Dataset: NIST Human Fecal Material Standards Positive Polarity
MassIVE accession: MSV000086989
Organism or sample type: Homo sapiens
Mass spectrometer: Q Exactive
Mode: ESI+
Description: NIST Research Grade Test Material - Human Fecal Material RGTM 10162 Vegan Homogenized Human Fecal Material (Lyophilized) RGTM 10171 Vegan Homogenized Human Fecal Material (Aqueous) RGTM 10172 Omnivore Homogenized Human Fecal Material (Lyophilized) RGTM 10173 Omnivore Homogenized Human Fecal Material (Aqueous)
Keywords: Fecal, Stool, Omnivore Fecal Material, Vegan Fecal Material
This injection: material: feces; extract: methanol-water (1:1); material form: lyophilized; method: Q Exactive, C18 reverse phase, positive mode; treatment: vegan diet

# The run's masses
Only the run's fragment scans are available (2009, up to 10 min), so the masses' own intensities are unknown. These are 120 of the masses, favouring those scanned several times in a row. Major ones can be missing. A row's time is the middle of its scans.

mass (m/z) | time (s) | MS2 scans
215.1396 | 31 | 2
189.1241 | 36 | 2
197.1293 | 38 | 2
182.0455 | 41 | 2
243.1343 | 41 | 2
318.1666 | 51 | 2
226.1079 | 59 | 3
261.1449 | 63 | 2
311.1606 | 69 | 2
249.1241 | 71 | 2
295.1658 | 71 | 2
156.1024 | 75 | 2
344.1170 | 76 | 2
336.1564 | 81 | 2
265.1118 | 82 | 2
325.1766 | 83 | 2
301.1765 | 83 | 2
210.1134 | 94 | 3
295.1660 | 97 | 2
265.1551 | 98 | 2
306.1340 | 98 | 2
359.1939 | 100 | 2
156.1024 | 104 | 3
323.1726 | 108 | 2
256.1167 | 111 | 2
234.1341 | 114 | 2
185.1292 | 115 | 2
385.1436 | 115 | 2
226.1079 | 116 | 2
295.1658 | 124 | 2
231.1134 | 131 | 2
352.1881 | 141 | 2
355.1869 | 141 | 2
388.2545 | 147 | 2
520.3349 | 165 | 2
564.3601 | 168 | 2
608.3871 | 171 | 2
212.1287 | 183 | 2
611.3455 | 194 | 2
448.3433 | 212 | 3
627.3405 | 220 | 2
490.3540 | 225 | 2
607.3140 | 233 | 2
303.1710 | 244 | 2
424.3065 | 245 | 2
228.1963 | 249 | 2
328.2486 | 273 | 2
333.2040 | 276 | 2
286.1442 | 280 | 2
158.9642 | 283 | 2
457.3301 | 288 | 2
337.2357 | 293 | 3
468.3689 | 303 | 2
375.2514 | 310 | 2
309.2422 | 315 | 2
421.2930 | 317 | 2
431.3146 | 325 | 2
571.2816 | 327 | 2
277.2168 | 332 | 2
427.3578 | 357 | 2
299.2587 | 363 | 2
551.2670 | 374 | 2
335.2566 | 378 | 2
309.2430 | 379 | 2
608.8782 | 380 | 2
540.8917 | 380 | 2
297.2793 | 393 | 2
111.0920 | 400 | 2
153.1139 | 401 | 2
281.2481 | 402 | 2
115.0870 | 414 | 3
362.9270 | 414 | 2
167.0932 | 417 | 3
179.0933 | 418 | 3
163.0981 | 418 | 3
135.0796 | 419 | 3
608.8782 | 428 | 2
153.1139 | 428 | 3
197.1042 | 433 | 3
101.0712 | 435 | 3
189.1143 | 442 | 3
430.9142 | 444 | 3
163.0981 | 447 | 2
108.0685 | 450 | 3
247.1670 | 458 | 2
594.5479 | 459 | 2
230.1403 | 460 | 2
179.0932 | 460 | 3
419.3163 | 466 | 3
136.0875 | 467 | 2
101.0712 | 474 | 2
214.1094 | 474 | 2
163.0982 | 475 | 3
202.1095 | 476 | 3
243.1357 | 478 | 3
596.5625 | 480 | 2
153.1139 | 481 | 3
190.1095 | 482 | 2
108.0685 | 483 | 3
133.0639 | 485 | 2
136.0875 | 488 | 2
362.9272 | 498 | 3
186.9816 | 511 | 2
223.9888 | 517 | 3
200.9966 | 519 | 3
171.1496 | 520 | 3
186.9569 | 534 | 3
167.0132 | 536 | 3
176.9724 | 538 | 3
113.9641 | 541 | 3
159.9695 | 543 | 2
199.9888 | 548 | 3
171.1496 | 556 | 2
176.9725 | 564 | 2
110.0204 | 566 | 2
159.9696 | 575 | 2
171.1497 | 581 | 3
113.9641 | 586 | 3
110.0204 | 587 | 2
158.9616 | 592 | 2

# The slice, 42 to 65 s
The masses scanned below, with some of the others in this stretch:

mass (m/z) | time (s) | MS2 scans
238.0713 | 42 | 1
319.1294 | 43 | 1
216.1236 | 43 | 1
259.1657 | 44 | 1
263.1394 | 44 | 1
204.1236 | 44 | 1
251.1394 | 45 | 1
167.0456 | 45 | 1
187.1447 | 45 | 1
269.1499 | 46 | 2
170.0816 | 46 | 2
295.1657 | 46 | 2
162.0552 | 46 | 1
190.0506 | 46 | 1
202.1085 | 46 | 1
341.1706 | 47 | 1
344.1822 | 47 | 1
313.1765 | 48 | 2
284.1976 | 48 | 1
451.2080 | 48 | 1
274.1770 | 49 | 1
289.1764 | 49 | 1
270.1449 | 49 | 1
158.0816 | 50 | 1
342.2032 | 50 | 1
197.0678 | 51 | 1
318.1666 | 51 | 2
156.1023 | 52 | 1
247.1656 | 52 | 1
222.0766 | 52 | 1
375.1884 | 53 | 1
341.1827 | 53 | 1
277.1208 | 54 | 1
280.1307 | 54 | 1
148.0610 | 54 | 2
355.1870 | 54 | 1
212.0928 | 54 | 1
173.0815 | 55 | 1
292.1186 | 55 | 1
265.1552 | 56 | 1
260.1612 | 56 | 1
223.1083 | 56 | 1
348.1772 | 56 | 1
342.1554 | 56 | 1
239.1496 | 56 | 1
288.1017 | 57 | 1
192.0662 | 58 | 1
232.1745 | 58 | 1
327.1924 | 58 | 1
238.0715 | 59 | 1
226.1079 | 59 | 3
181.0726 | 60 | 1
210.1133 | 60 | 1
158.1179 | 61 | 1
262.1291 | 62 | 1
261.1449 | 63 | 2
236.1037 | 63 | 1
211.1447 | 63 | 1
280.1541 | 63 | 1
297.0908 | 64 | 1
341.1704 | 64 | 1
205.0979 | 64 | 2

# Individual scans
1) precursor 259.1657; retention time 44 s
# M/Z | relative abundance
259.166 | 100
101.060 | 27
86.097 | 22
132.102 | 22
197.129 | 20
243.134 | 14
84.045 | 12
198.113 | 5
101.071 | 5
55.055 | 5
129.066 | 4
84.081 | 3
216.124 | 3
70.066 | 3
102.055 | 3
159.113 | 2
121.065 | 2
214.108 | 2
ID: Ion formula C12H23N2O4+; adduct and structure open. Estimated probability 0.93. Likely class: Carboxylic acids and derivatives.
Annotated peaks: 259.166 C12H23N2O4+ (precursor) | 243.134 C11H19N2O4+ loss of CH4 | 216.124 C10H18NO4+ loss of C2H5N | 214.108 C10H16NO4+ loss of C2H7N | 198.113 C10H16NO3+ loss of C2H7NO | 197.129 C10H17N2O2+ loss of C2H6O2 | 159.113 C7H15N2O2+ loss of C5H8O2 | 132.102 C6H14NO2+ loss of C6H9NO2 | 129.066 C5H9N2O2+ loss of C7H14O2 | 121.065 C8H9O+ | 102.055 C4H8NO2+ loss of C8H15NO2 | 101.071 C4H9N2O+ loss of C8H14O3 | 101.060 C5H9O2+ loss of C7H14N2O2 | 86.097 C5H12N+ loss of C7H11NO4 | 84.081 C5H10N+ loss of C7H13NO4 | 84.045 C4H6NO+ loss of C8H17NO3 | 70.066 C4H8N+ loss of C8H15NO4 | 55.055 C4H7+

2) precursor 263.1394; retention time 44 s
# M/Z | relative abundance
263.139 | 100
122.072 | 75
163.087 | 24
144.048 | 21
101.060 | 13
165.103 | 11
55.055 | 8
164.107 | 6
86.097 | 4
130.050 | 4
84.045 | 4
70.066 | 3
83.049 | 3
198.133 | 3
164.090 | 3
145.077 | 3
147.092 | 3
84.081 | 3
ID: Tentative composition C14H19N2O3+. This ion alone may not settle the call.

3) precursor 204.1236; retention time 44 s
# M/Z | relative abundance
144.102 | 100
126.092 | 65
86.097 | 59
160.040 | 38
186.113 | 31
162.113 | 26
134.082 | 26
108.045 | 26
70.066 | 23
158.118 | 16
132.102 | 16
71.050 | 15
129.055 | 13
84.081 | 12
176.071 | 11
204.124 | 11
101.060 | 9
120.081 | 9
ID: Ion formula C9H18NO4+; adduct and structure open. Estimated probability 1.00. Likely class: Carboxylic acids and derivatives.
Annotated peaks: 204.124 C9H18NO4+ (precursor) | 186.113 C9H16NO3+ loss of H2O | 162.113 C7H16NO3+ loss of C2H2O | 158.118 C8H16NO2+ loss of CH2O2 | 144.102 C7H14NO2+ loss of C2H4O2 | 134.082 C5H12NO3+ loss of C4H6O | 132.102 C6H14NO2+ loss of C3H4O2 | 129.055 C6H9O3+ loss of C3H9NO | 126.092 C7H12NO+ loss of C2H6O3 | 120.081 C8H10N+ | 108.045 C6H6NO+ | 101.060 C5H9O2+ loss of C4H9NO2 | 86.097 C5H12N+ loss of C4H6O4 | 84.081 C5H10N+ loss of C4H8O4 | 71.050 C4H7O+ loss of C5H11NO3 | 70.066 C4H8N+ loss of C5H10O4

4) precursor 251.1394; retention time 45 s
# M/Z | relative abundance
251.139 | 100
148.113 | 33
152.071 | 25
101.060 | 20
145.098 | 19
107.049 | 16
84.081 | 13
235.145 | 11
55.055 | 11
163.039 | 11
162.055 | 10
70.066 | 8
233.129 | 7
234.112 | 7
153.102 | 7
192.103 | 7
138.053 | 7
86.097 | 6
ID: Ion formula C13H19N2O3+; adduct and structure open. Estimated probability 0.93.
Annotated peaks: 251.139 C13H19N2O3+ (precursor) | 234.112 C13H16NO3+ loss of NH3 | 233.129 C13H17N2O2+ loss of H2O | 192.103 C11H14NO2+ loss of C2H5NO | 163.039 C9H7O3+ loss of C4H12N2 | 162.055 C9H8NO2+ loss of C4H11NO | 153.102 C8H13N2O+ loss of C5H6O2 | 152.071 C8H10NO2+ loss of C5H9NO | 148.113 C10H14N+ loss of C3H5NO3 | 145.098 C6H13N2O2+ loss of C7H6O | 107.049 C7H7O+ loss of C6H12N2O2 | 101.060 C5H9O2+ loss of C8H10N2O | 86.097 C5H12N+ loss of C8H7NO3 | 84.081 C5H10N+ loss of C8H9NO3 | 70.066 C4H8N+ loss of C9H11NO3 | 55.055 C4H7+ loss of C9H12N2O3

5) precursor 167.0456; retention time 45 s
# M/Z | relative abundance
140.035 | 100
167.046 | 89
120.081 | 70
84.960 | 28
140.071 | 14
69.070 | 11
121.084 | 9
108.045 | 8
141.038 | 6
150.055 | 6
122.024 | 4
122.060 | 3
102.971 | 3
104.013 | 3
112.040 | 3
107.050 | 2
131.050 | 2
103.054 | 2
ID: Likely formula C7H6N2O3 ([M+H]+, ion C7H7N2O3+).

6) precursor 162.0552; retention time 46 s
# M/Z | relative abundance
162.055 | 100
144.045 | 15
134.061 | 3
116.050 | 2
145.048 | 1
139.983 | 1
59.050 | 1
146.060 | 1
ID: Ion formula C9H8NO2+; adduct and structure open. Estimated probability 1.00.
Annotated peaks: 162.055 C9H8NO2+ (precursor) | 144.045 C9H6NO+ loss of H2O | 134.061 C8H8NO+ loss of CO | 116.050 C8H6N+ loss of CH2O2

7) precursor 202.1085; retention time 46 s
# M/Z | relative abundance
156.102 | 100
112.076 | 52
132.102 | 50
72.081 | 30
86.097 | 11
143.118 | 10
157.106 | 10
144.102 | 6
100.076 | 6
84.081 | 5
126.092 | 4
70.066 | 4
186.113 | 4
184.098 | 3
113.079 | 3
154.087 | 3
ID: Ion formula C9H16NO4+; adduct and structure open. Estimated probability 0.99. Likely class: Carboxylic acids and derivatives.
Annotated peaks: 156.102 C8H14NO2+ loss of CH2O2 | 144.102 C7H14NO2+ loss of C2H2O2 | 132.102 C6H14NO2+ loss of C3H2O2 | 112.076 C6H10NO+ loss of C3H6O3 | 100.076 C5H10NO+ loss of C4H6O3 | 86.097 C5H12N+ loss of C4H4O4 | 84.081 C5H10N+ loss of C4H6O4 | 72.081 C4H10N+ loss of C5H6O4

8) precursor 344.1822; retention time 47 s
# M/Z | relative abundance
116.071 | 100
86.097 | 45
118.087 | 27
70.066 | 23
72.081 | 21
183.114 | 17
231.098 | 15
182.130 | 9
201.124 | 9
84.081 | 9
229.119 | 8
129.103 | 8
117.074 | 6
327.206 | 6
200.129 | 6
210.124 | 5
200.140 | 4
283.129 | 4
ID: Tentatively Leu-Asp-Pro, CC(C)CC(N)C(=O)NC(CC(=O)O)C(=O)N1CCCC1C(=O)O or a related isomer (C15H25N3O6, [M+H]+). Estimated probability 0.51.
Candidates for C15H25N3O6 [M+H]+, with the chance of each: Leu-Asp-Pro, CC(C)CC(N)C(=O)NC(CC(=O)O)C(=O)N1CCCC1C(=O)O (0.17) | Ile-Asp-Pro, CCC(C)C(N)C(=O)NC(CC(=O)O)C(=O)N1CCCC1C(=O)O (0.06) | other (0.77)
Annotated peaks: 283.129 C13H19N2O5+ loss of C2H7NO | 231.098 C9H15N2O5+ loss of C6H11NO | 229.119 C10H17N2O4+ loss of C5H9NO2 | 210.124 C10H16N3O2+ loss of C5H10O4 | 201.124 C9H17N2O3+ loss of C6H9NO3 | 200.140 C9H18N3O2+ loss of C6H8O4 | 200.129 C10H18NO3+ loss of C5H8N2O3 | 183.114 C9H15N2O2+ loss of C6H11NO4 | 182.130 C9H16N3O+ loss of C6H10O5 | 129.103 C6H13N2O+ | 118.087 C5H12NO2+ | 116.071 C5H10NO2+ | 86.097 C5H12N+ | 84.081 C5H10N+ | 72.081 C4H10N+ | 70.066 C4H8N+

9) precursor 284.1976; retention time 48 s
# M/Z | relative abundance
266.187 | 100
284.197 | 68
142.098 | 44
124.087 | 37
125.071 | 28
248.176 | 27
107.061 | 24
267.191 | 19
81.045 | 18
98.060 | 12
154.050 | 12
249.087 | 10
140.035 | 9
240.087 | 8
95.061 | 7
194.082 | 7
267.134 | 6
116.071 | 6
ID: Likely formula C14H25N3O3 ([M+H]+, ion C14H26N3O3+). Estimated probability 0.87.
Candidates for C14H25N3O3 [M+H]+, with the chance of each: CCCCCC(O)CC(=O)NC(CO)Cc1cnc[nH]1 (in silico) (0.06) | O=C(CCCCCCCO)NC(CO)Cc1cnc[nH]1 (in silico) (0.03) | CCC(O)CCCCC(=O)NC(CO)Cc1cnc[nH]1 (in silico) (0.03) | other (0.88)
Annotated peaks: 284.197 C14H26N3O3+ (precursor) | 266.187 C14H24N3O2+ loss of H2O | 248.176 C14H22N3O+ loss of 2 H2O | 154.050 C7H8NO3+ loss of C7H18N2 | 142.098 C6H12N3O+ loss of C8H14O2 | 140.035 C6H6NO3+ loss of C8H20N2 | 125.071 C6H9N2O+ loss of C8H17NO2 | 124.087 C6H10N3+ loss of C8H16O3 | 116.071 C5H10NO2+ loss of C9H16N2O | 107.061 C6H7N2+ loss of C8H19NO3 | 98.060 C5H8NO+ loss of C9H18N2O2 | 95.061 C5H7N2+ loss of C9H19NO3 | 81.045 C4H5N2+

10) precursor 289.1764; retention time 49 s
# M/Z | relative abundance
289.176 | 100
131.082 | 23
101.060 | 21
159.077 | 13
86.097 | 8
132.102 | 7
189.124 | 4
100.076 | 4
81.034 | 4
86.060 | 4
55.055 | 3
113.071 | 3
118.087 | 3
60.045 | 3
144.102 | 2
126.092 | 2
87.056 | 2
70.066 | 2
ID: Ion formula C13H25N2O5+; adduct and structure open. Estimated probability 0.93. Likely class: Carboxylic acids and derivatives.
Annotated peaks: 289.176 C13H25N2O5+ (precursor) | 189.124 C8H17N2O3+ loss of C5H8O2 | 159.077 C6H11N2O3+ loss of C7H14O2 | 144.102 C7H14NO2+ loss of C6H11NO3 | 132.102 C6H14NO2+ loss of C7H11NO3 | 131.082 C5H11N2O2+ loss of C8H14O3 | 126.092 C7H12NO+ loss of C6H13NO4 | 118.087 C5H12NO2+ loss of C8H13NO3 | 113.071 C5H9N2O+ loss of C8H16O4 | 101.060 C5H9O2+ loss of C8H16N2O3 | 100.076 C5H10NO+ loss of C8H15NO4 | 87.056 C3H7N2O+ | 86.097 C5H12N+ | 86.060 C4H8NO+ | 81.034 C5H5O+ | 70.066 C4H8N+ | 60.045 C2H6NO+ | 55.055 C4H7+

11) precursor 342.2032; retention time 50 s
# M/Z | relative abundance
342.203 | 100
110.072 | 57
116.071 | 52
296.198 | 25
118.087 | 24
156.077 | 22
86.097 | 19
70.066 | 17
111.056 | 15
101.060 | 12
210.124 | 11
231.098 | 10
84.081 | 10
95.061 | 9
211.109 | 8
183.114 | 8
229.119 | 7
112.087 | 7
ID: Likely formula C16H27N3O5 ([M+H]+, ion C16H28N3O5+). Estimated probability 0.83.
Annotated peaks: 342.203 C16H28N3O5+ (precursor) | 296.198 C15H26N3O3+ loss of CH2O2 | 231.098 C9H15N2O5+ loss of C7H13N | 229.119 C10H17N2O4+ loss of C6H11NO | 211.109 C10H15N2O3+ loss of C6H13NO2 | 210.124 C10H16N3O2+ loss of C6H12O3 | 183.114 C9H15N2O2+ loss of C7H13NO3 | 156.077 C6H10N3O2+ loss of C10H18O3 | 118.087 C5H12NO2+ | 116.071 C5H10NO2+ | 112.087 C5H10N3+ | 111.056 C5H7N2O+ | 110.072 C5H8N3+ | 101.060 C5H9O2+ | 95.061 C5H7N2+ | 86.097 C5H12N+ | 84.081 C5H10N+ | 70.066 C4H8N+

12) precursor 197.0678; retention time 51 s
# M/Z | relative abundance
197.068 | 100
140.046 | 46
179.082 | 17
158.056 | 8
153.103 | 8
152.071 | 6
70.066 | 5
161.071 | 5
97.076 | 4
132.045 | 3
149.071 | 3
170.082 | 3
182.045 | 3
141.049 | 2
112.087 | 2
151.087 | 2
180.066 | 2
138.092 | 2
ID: Likely formula C7H8N4O3 ([M+H]+, ion C7H9N4O3+). Estimated probability 0.97.
Candidates for C7H8N4O3 [M+H]+, with the chance of each: 1,7-dimethyluric acid, Cn1c(=O)[nH]c2[nH]c(=O)n(C)c2c1=O (0.28) | 1,9-dimethyluric acid, Cn1c(=O)[nH]c2c([nH]c(=O)n2C)c1=O (0.04) | 1,3-dimethyluric acid, Cn1c(=O)c2[nH]c(=O)[nH]c2n(C)c1=O (0.04) | other (0.64)
Annotated peaks: 197.068 C7H9N4O3+ (precursor) | 158.056 C5H8N3O3+ loss of C2HN | 140.046 C5H6N3O2+ loss of C2H3NO | 97.076 C5H9N2+ loss of C2N2O3 | 70.066 C4H8N+ loss of C3HN3O3

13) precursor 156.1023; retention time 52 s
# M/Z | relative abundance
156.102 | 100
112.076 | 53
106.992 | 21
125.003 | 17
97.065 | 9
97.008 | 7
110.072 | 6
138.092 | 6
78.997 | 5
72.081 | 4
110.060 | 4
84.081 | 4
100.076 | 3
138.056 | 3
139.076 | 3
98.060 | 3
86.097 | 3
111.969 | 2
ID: Ion formula C8H14NO2+; adduct and structure open. Estimated probability 0.97.
Candidates for C8H13NO2 [M+H]+, with the chance of each: 2-(7-oxoazepan-2-yl)acetaldehyde, O=CCC1CCCCC(=O)N1 (0.07) | 2-[(2S,4S)-4-methyl-6-oxopiperidin-2-yl]acetaldehyde, CC1CC(=O)NC(CC=O)C1 (0.04) | other (0.89)
Annotated peaks: 156.102 C8H14NO2+ (precursor) | 139.076 C8H11O2+ loss of NH3 | 138.092 C8H12NO+ loss of H2O | 112.076 C6H10NO+ loss of C2H4O | 110.060 C6H8NO+ loss of C2H6O | 100.076 C5H10NO+ loss of C3H4O | 98.060 C5H8NO+ loss of C3H6O | 97.065 C6H9O+ loss of C2H5NO | 86.097 C5H12N+ loss of C3H2O2 | 84.081 C5H10N+ loss of C3H4O2 | 72.081 C4H10N+ loss of C4H4O2

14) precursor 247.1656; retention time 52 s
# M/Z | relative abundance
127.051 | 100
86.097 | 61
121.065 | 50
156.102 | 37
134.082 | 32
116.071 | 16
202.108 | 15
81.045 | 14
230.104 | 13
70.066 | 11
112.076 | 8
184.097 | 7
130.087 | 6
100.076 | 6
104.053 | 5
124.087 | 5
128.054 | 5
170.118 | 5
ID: Likely formula C11H22N2O4 ([M+H]+, ion C11H23N2O4+). Estimated probability 0.99. Likely class: Carboxylic acids and derivatives.
Annotated peaks: 202.108 C9H16NO4+ loss of C2H7N | 184.097 C9H14NO3+ | 170.118 C9H16NO2+ loss of C2H7NO2 | 156.102 C8H14NO2+ loss of C3H9NO2 | 134.082 C5H12NO3+ loss of C6H11NO | 130.087 C6H12NO2+ loss of C5H11NO2 | 127.051 C5H7N2O2+ | 121.065 C8H9O+ | 116.071 C5H10NO2+ loss of C6H13NO2 | 112.076 C6H10NO+ loss of C5H13NO3 | 100.076 C5H10NO+ loss of C6H13NO3 | 86.097 C5H12N+ loss of C6H11NO4 | 81.045 C4H5N2+ | 70.066 C4H8N+ loss of C7H15NO4

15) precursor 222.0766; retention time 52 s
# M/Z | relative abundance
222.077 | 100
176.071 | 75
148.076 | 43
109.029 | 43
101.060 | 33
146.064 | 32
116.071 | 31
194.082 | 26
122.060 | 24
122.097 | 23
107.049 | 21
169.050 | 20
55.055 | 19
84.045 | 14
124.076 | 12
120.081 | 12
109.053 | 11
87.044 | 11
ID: Ion formula C11H12NO4+; adduct and structure open. Estimated probability 1.00.
Annotated peaks: 222.077 C11H12NO4+ (precursor) | 194.082 C10H12NO3+ loss of CO | 176.071 C10H10NO2+ loss of CH2O2 | 169.050 C8H9O4+ loss of C3H3N | 148.076 C9H10NO+ loss of C2H2O3 | 124.076 C7H10NO+ loss of C4H2O3 | 122.097 C8H12N+ loss of C3O4 | 122.060 C7H8NO+ loss of C4H4O3 | 120.081 C8H10N+ loss of C3H2O4 | 109.053 C6H7NO+• | 109.029 C6H5O2+ loss of C5H7NO2 | 107.049 C7H7O+ loss of C4H5NO3 | 101.060 C5H9O2+ loss of C6H3NO2 | 87.044 C4H7O2+ loss of C7H5NO2 | 84.045 C4H6NO+ loss of C7H6O3 | 55.055 C4H7+ loss of C7H5NO4

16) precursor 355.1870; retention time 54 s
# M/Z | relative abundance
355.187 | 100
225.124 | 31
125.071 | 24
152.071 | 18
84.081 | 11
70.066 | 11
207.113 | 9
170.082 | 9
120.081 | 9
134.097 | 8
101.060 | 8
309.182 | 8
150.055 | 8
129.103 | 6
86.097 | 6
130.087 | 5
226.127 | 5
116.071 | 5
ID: Formula C17H26N2O6 ([M+H]+), rings plus double bonds: 6. No structure assigned.
Annotated peaks: 355.187 C17H27N2O6+ (precursor) | 309.182 C16H25N2O4+ loss of CH2O2 | 225.124 C11H17N2O3+ loss of C6H10O3 | 207.113 C11H15N2O2+ loss of C6H12O4 | 170.082 C8H12NO3+ loss of C9H15NO3 | 152.071 C8H10NO2+ | 150.055 C8H8NO2+ | 134.097 C9H12N+ | 130.087 C6H12NO2+ | 129.103 C6H13N2O+ | 125.071 C6H9N2O+ | 120.081 C8H10N+ | 116.071 C5H10NO2+ | 101.060 C5H9O2+ | 86.097 C5H12N+ | 84.081 C5H10N+ | 70.066 C4H8N+

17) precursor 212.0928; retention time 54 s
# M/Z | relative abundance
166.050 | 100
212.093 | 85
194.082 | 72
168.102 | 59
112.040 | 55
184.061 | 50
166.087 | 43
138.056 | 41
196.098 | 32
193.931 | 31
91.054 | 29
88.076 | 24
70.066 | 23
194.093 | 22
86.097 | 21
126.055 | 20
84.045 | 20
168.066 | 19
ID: Ion formula C10H14NO4+; adduct and structure open. Estimated probability 0.99.
Annotated peaks: 212.093 C10H14NO4+ (precursor) | 194.082 C10H12NO3+ loss of H2O | 184.061 C8H10NO4+ loss of C2H4 | 168.102 C9H14NO2+ loss of CO2 | 168.066 C8H10NO3+ loss of C2H4O | 166.087 C9H12NO2+ loss of CH2O2 | 166.050 C8H8NO3+ loss of C2H6O | 138.056 C7H8NO2+ loss of C3H6O2 | 126.055 C6H8NO2+ loss of C4H6O2 | 112.040 C5H6NO2+ loss of C5H8O2 | 91.054 C7H7+ loss of C3H7NO4 | 88.076 C4H10NO+ loss of C6H4O3 | 84.045 C4H6NO+ loss of C6H8O3 | 70.066 C4H8N+ loss of C6H6O4

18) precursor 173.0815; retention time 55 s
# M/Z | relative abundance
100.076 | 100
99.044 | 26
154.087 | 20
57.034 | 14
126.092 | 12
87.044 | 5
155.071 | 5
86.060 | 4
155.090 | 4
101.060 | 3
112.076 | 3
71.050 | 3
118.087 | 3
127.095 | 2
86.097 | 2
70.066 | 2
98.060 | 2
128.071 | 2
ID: Likely formula C8H12O4 ([M+H]+, ion C8H13O4+). Some main peaks are unassigned, so the spectrum may be mixed.

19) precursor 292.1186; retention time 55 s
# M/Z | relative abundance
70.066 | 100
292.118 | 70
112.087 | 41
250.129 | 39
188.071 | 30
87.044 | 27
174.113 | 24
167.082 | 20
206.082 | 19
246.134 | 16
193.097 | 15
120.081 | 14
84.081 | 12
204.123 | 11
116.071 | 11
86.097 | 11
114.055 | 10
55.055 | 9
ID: Tentative composition C15H18NO5+. This ion alone may not settle the call. Estimated probability 0.51.
Annotated peaks: 292.118 C15H18NO5+ (precursor) | 206.082 C11H12NO3+ loss of C4H6O2 | 188.071 C11H10NO2+ loss of C4H8O3 | 120.081 C8H10N+ loss of C7H8O5 | 116.071 C5H10NO2+ loss of C10H8O3 | 114.055 C5H8NO2+ loss of C10H10O3 | 87.044 C4H7O2+ | 86.097 C5H12N+ | 84.081 C5H10N+ | 70.066 C4H8N+ | 55.055 C4H7+

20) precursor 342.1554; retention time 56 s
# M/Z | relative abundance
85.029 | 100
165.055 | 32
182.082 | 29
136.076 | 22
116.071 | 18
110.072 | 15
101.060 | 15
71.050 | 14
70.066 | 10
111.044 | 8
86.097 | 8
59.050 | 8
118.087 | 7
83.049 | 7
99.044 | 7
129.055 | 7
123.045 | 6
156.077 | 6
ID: Ion formula C16H24NO7+; adduct and structure open. Estimated probability 0.97.
Annotated peaks: 182.082 C9H12NO3+ loss of C7H12O4 | 165.055 C9H9O3+ loss of C7H15NO4 | 136.076 C8H10NO+ | 129.055 C6H9O3+ | 123.045 C7H7O2+ | 118.087 C5H12NO2+ | 116.071 C5H10NO2+ | 111.044 C6H7O2+ | 101.060 C5H9O2+ | 99.044 C5H7O2+ | 86.097 C5H12N+ | 85.029 C4H5O2+ | 83.049 C5H7O+ | 71.050 C4H7O+ | 70.066 C4H8N+ | 59.050 C3H7O+

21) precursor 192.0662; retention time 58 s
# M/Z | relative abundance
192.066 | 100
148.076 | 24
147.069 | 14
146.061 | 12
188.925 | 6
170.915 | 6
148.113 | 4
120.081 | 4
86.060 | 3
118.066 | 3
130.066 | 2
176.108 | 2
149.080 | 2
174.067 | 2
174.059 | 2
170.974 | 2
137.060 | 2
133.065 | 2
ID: Ion formula C10H10NO3+; adduct and structure open. Possibly formed in the source. Estimated probability 0.96.
Annotated peaks: 192.066 C10H10NO3+ (precursor) | 148.076 C9H10NO+ loss of CO2 | 147.069 C9H9NO+• | 146.061 C9H8NO+ loss of CH2O2 | 137.060 C8H9O2+ loss of C2HNO | 133.065 C9H9O+ loss of CHNO2 | 130.066 C9H8N+ loss of CH2O3 | 120.081 C8H10N+ loss of C2O3 | 118.066 C8H8N+ loss of C2H2O3

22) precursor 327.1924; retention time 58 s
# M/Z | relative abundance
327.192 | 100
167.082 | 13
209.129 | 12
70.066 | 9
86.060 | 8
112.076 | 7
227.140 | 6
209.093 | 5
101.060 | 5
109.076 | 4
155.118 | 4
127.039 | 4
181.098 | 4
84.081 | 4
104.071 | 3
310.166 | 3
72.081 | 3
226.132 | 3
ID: Likely formula C16H26N2O5 ([M+H]+, ion C16H27N2O5+). Estimated probability 0.80.
Candidates for C16H26N2O5 [M+H]+, with the chance of each: CC(C)(C)OC(=O)N1CCCC(C(=O)N2CCCC2C(=O)O)C1 (0.43) | other (0.57)
Annotated peaks: 327.192 C16H27N2O5+ (precursor) | 310.166 C16H24NO5+ loss of NH3 | 227.140 C11H19N2O3+ loss of C5H8O2 | 226.132 C11H18N2O3+• | 209.129 C11H17N2O2+ loss of C5H10O3 | 209.093 C10H13N2O3+ loss of C6H14O2 | 181.098 C9H13N2O2+ loss of C7H14O3 | 167.082 C8H11N2O2+ loss of C8H16O3 | 155.118 C8H15N2O+ loss of C8H12O4 | 127.039 C6H7O3+ | 112.076 C6H10NO+ | 109.076 C6H9N2+ | 104.071 C4H10NO2+ | 101.060 C5H9O2+ | 86.060 C4H8NO+ | 84.081 C5H10N+ | 72.081 C4H10N+ | 70.066 C4H8N+

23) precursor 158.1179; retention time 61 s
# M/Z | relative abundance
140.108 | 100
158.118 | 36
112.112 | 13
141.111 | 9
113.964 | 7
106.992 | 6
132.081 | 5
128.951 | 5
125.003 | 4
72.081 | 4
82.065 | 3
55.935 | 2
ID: Ion formula C8H16NO2+; adduct and structure open. Estimated probability 1.00.
Annotated peaks: 158.118 C8H16NO2+ (precursor) | 140.108 C8H14NO+ loss of H2O | 112.112 C7H14N+ loss of CH2O2

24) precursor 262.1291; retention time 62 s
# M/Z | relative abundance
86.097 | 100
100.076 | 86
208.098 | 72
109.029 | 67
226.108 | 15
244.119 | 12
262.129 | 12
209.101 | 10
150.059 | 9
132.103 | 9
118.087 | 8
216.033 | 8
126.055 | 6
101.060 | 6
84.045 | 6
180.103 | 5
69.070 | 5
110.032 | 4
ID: Likely formula C11H19NO6 ([M+H]+, ion C11H20NO6+). Estimated probability 0.97.
Candidates for C11H19NO6 [M+H]+, with the chance of each: CC(O)(CC(=O)O)CC(=O)NCCCCC(=O)O (in silico) (0.14) | other (0.86)
Annotated peaks: 262.129 C11H20NO6+ (precursor) | 244.119 C11H18NO5+ loss of H2O | 226.108 C11H16NO4+ loss of 2 H2O | 208.098 C11H14NO3+ loss of 3 H2O | 180.103 C10H14NO2+ | 132.103 C6H14NO2+ loss of C5H6O4 | 126.055 C6H8NO2+ loss of C5H12O4 | 118.087 C5H12NO2+ loss of C6H8O4 | 109.029 C6H5O2+ | 101.060 C5H9O2+ loss of C6H11NO4 | 100.076 C5H10NO+ loss of C6H10O5 | 86.097 C5H12N+ loss of C6H8O6 | 84.045 C4H6NO+ loss of C7H14O5 | 69.070 C5H9+ loss of C6H11NO6

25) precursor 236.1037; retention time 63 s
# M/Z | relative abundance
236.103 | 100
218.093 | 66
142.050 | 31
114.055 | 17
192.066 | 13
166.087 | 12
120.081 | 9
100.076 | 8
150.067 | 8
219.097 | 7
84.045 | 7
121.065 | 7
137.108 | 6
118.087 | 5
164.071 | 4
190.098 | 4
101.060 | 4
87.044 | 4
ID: Likely formula C11H13N3O3 ([M+H]+, ion C11H14N3O3+). Estimated probability 0.73.
Candidates for C11H13N3O3 [M+H]+, with the chance of each: 4-[(2-oxo-1,3-dihydrobenzimidazol-5-yl)amino]butanoic acid, O=C(O)CCCNc1ccc2[nH]c(=O)[nH]c2c1 (0.17) | other (0.83)
Annotated peaks: 236.103 C11H14N3O3+ (precursor) | 218.093 C11H12N3O2+ loss of H2O | 192.066 C10H10NO3+ loss of CH4N2 | 190.098 C10H12N3O+ loss of CH2O2 | 166.087 C9H12NO2+ loss of C2H2N2O | 164.071 C9H10NO2+ loss of C2H4N2O | 150.067 C7H8N3O+ loss of C4H6O2 | 142.050 C6H8NO3+ loss of C5H6N2 | 137.108 C8H13N2+ loss of C3HNO3 | 121.065 C8H9O+ loss of C3H5N3O2 | 120.081 C8H10N+ loss of C3H4N2O3 | 114.055 C5H8NO2+ loss of C6H6N2O | 101.060 C5H9O2+ loss of C6H5N3O | 100.076 C5H10NO+ loss of C6H4N2O2 | 87.044 C4H7O2+ loss of C7H7N3O | 84.045 C4H6NO+ loss of C7H8N2O2

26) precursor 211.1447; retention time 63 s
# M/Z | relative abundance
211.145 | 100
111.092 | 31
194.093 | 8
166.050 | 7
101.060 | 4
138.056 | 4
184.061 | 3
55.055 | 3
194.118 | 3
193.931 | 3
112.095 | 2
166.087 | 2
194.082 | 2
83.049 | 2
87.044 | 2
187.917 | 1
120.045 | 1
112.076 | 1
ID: Ion formula C11H19N2O2+; adduct and structure open. Estimated probability 0.94.
Annotated peaks: 211.145 C11H19N2O2+ (precursor) | 194.118 C11H16NO2+ loss of NH3 | 166.087 C9H12NO2+ loss of C2H7N | 138.056 C7H8NO2+ loss of C4H11N | 112.076 C6H10NO+ loss of C5H9NO | 111.092 C6H11N2+ loss of C5H8O2 | 101.060 C5H9O2+ loss of C6H10N2 | 87.044 C4H7O2+ loss of C7H12N2 | 83.049 C5H7O+ loss of C6H12N2O | 55.055 C4H7+ loss of C7H12N2O2

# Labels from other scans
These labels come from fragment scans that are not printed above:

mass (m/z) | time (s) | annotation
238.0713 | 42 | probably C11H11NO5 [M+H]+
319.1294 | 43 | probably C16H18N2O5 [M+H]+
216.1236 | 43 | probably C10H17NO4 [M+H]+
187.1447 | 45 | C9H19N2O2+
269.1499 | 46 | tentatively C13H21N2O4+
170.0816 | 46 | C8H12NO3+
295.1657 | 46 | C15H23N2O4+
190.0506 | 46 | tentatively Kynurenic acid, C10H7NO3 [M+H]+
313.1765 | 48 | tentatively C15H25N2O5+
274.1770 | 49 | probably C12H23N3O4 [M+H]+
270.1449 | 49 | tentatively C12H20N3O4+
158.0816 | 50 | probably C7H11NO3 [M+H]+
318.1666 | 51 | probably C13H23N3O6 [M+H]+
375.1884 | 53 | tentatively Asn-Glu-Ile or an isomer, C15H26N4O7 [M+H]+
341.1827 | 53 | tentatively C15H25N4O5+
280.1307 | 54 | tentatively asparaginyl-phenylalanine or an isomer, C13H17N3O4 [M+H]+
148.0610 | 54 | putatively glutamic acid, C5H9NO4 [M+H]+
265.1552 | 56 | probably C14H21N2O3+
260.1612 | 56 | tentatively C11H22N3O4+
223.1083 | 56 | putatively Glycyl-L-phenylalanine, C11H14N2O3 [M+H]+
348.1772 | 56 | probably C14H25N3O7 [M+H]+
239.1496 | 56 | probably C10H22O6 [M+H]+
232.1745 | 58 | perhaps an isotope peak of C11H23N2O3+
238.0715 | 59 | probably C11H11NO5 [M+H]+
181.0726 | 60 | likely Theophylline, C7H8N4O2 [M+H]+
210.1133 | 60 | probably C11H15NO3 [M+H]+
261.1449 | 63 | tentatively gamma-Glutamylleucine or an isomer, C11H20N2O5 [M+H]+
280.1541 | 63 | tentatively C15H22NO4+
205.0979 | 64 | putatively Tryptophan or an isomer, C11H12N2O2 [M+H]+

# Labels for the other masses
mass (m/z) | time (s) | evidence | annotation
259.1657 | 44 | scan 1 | C12H23N2O4+
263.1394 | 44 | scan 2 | tentatively C14H19N2O3+
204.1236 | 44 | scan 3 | C9H18NO4+
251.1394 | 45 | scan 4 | C13H19N2O3+
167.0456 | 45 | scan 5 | probably C7H6N2O3 [M+H]+
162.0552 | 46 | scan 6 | C9H8NO2+
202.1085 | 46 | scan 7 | C9H16NO4+
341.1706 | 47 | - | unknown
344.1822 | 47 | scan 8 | tentatively Leu-Asp-Pro or an isomer, C15H25N3O6 [M+H]+
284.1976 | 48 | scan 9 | probably C14H25N3O3 [M+H]+
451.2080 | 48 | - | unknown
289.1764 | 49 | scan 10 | C13H25N2O5+
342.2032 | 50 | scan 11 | probably C16H27N3O5 [M+H]+
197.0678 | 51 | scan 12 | probably C7H8N4O3 [M+H]+
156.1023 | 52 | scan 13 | C8H14NO2+
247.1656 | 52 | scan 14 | probably C11H22N2O4 [M+H]+
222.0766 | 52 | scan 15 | C11H12NO4+
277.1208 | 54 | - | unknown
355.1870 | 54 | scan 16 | probably C17H26N2O6 [M+H]+
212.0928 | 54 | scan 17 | C10H14NO4+
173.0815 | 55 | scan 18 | probably C8H12O4 [M+H]+ (the spectrum may be mixed)
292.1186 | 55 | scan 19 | tentatively C15H18NO5+
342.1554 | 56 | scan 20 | C16H24NO7+
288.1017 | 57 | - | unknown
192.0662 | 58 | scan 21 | C10H10NO3+
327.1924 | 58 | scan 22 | probably C16H26N2O5 [M+H]+
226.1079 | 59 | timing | probably [M+H-2H2O]+ of the molecule that gives 262.1291 (C11H19NO6)
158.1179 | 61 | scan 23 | C8H16NO2+
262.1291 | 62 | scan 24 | probably C11H19NO6 [M+H]+
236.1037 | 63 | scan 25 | probably C11H13N3O3 [M+H]+
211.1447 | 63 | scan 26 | C11H19N2O2+
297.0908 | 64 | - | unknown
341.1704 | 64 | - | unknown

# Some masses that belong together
- At 62 s, 2 masses probably come from one molecule, C11H19NO6: 262.1291 [M+H]+ and 226.1079 [M+H-2H2O]+.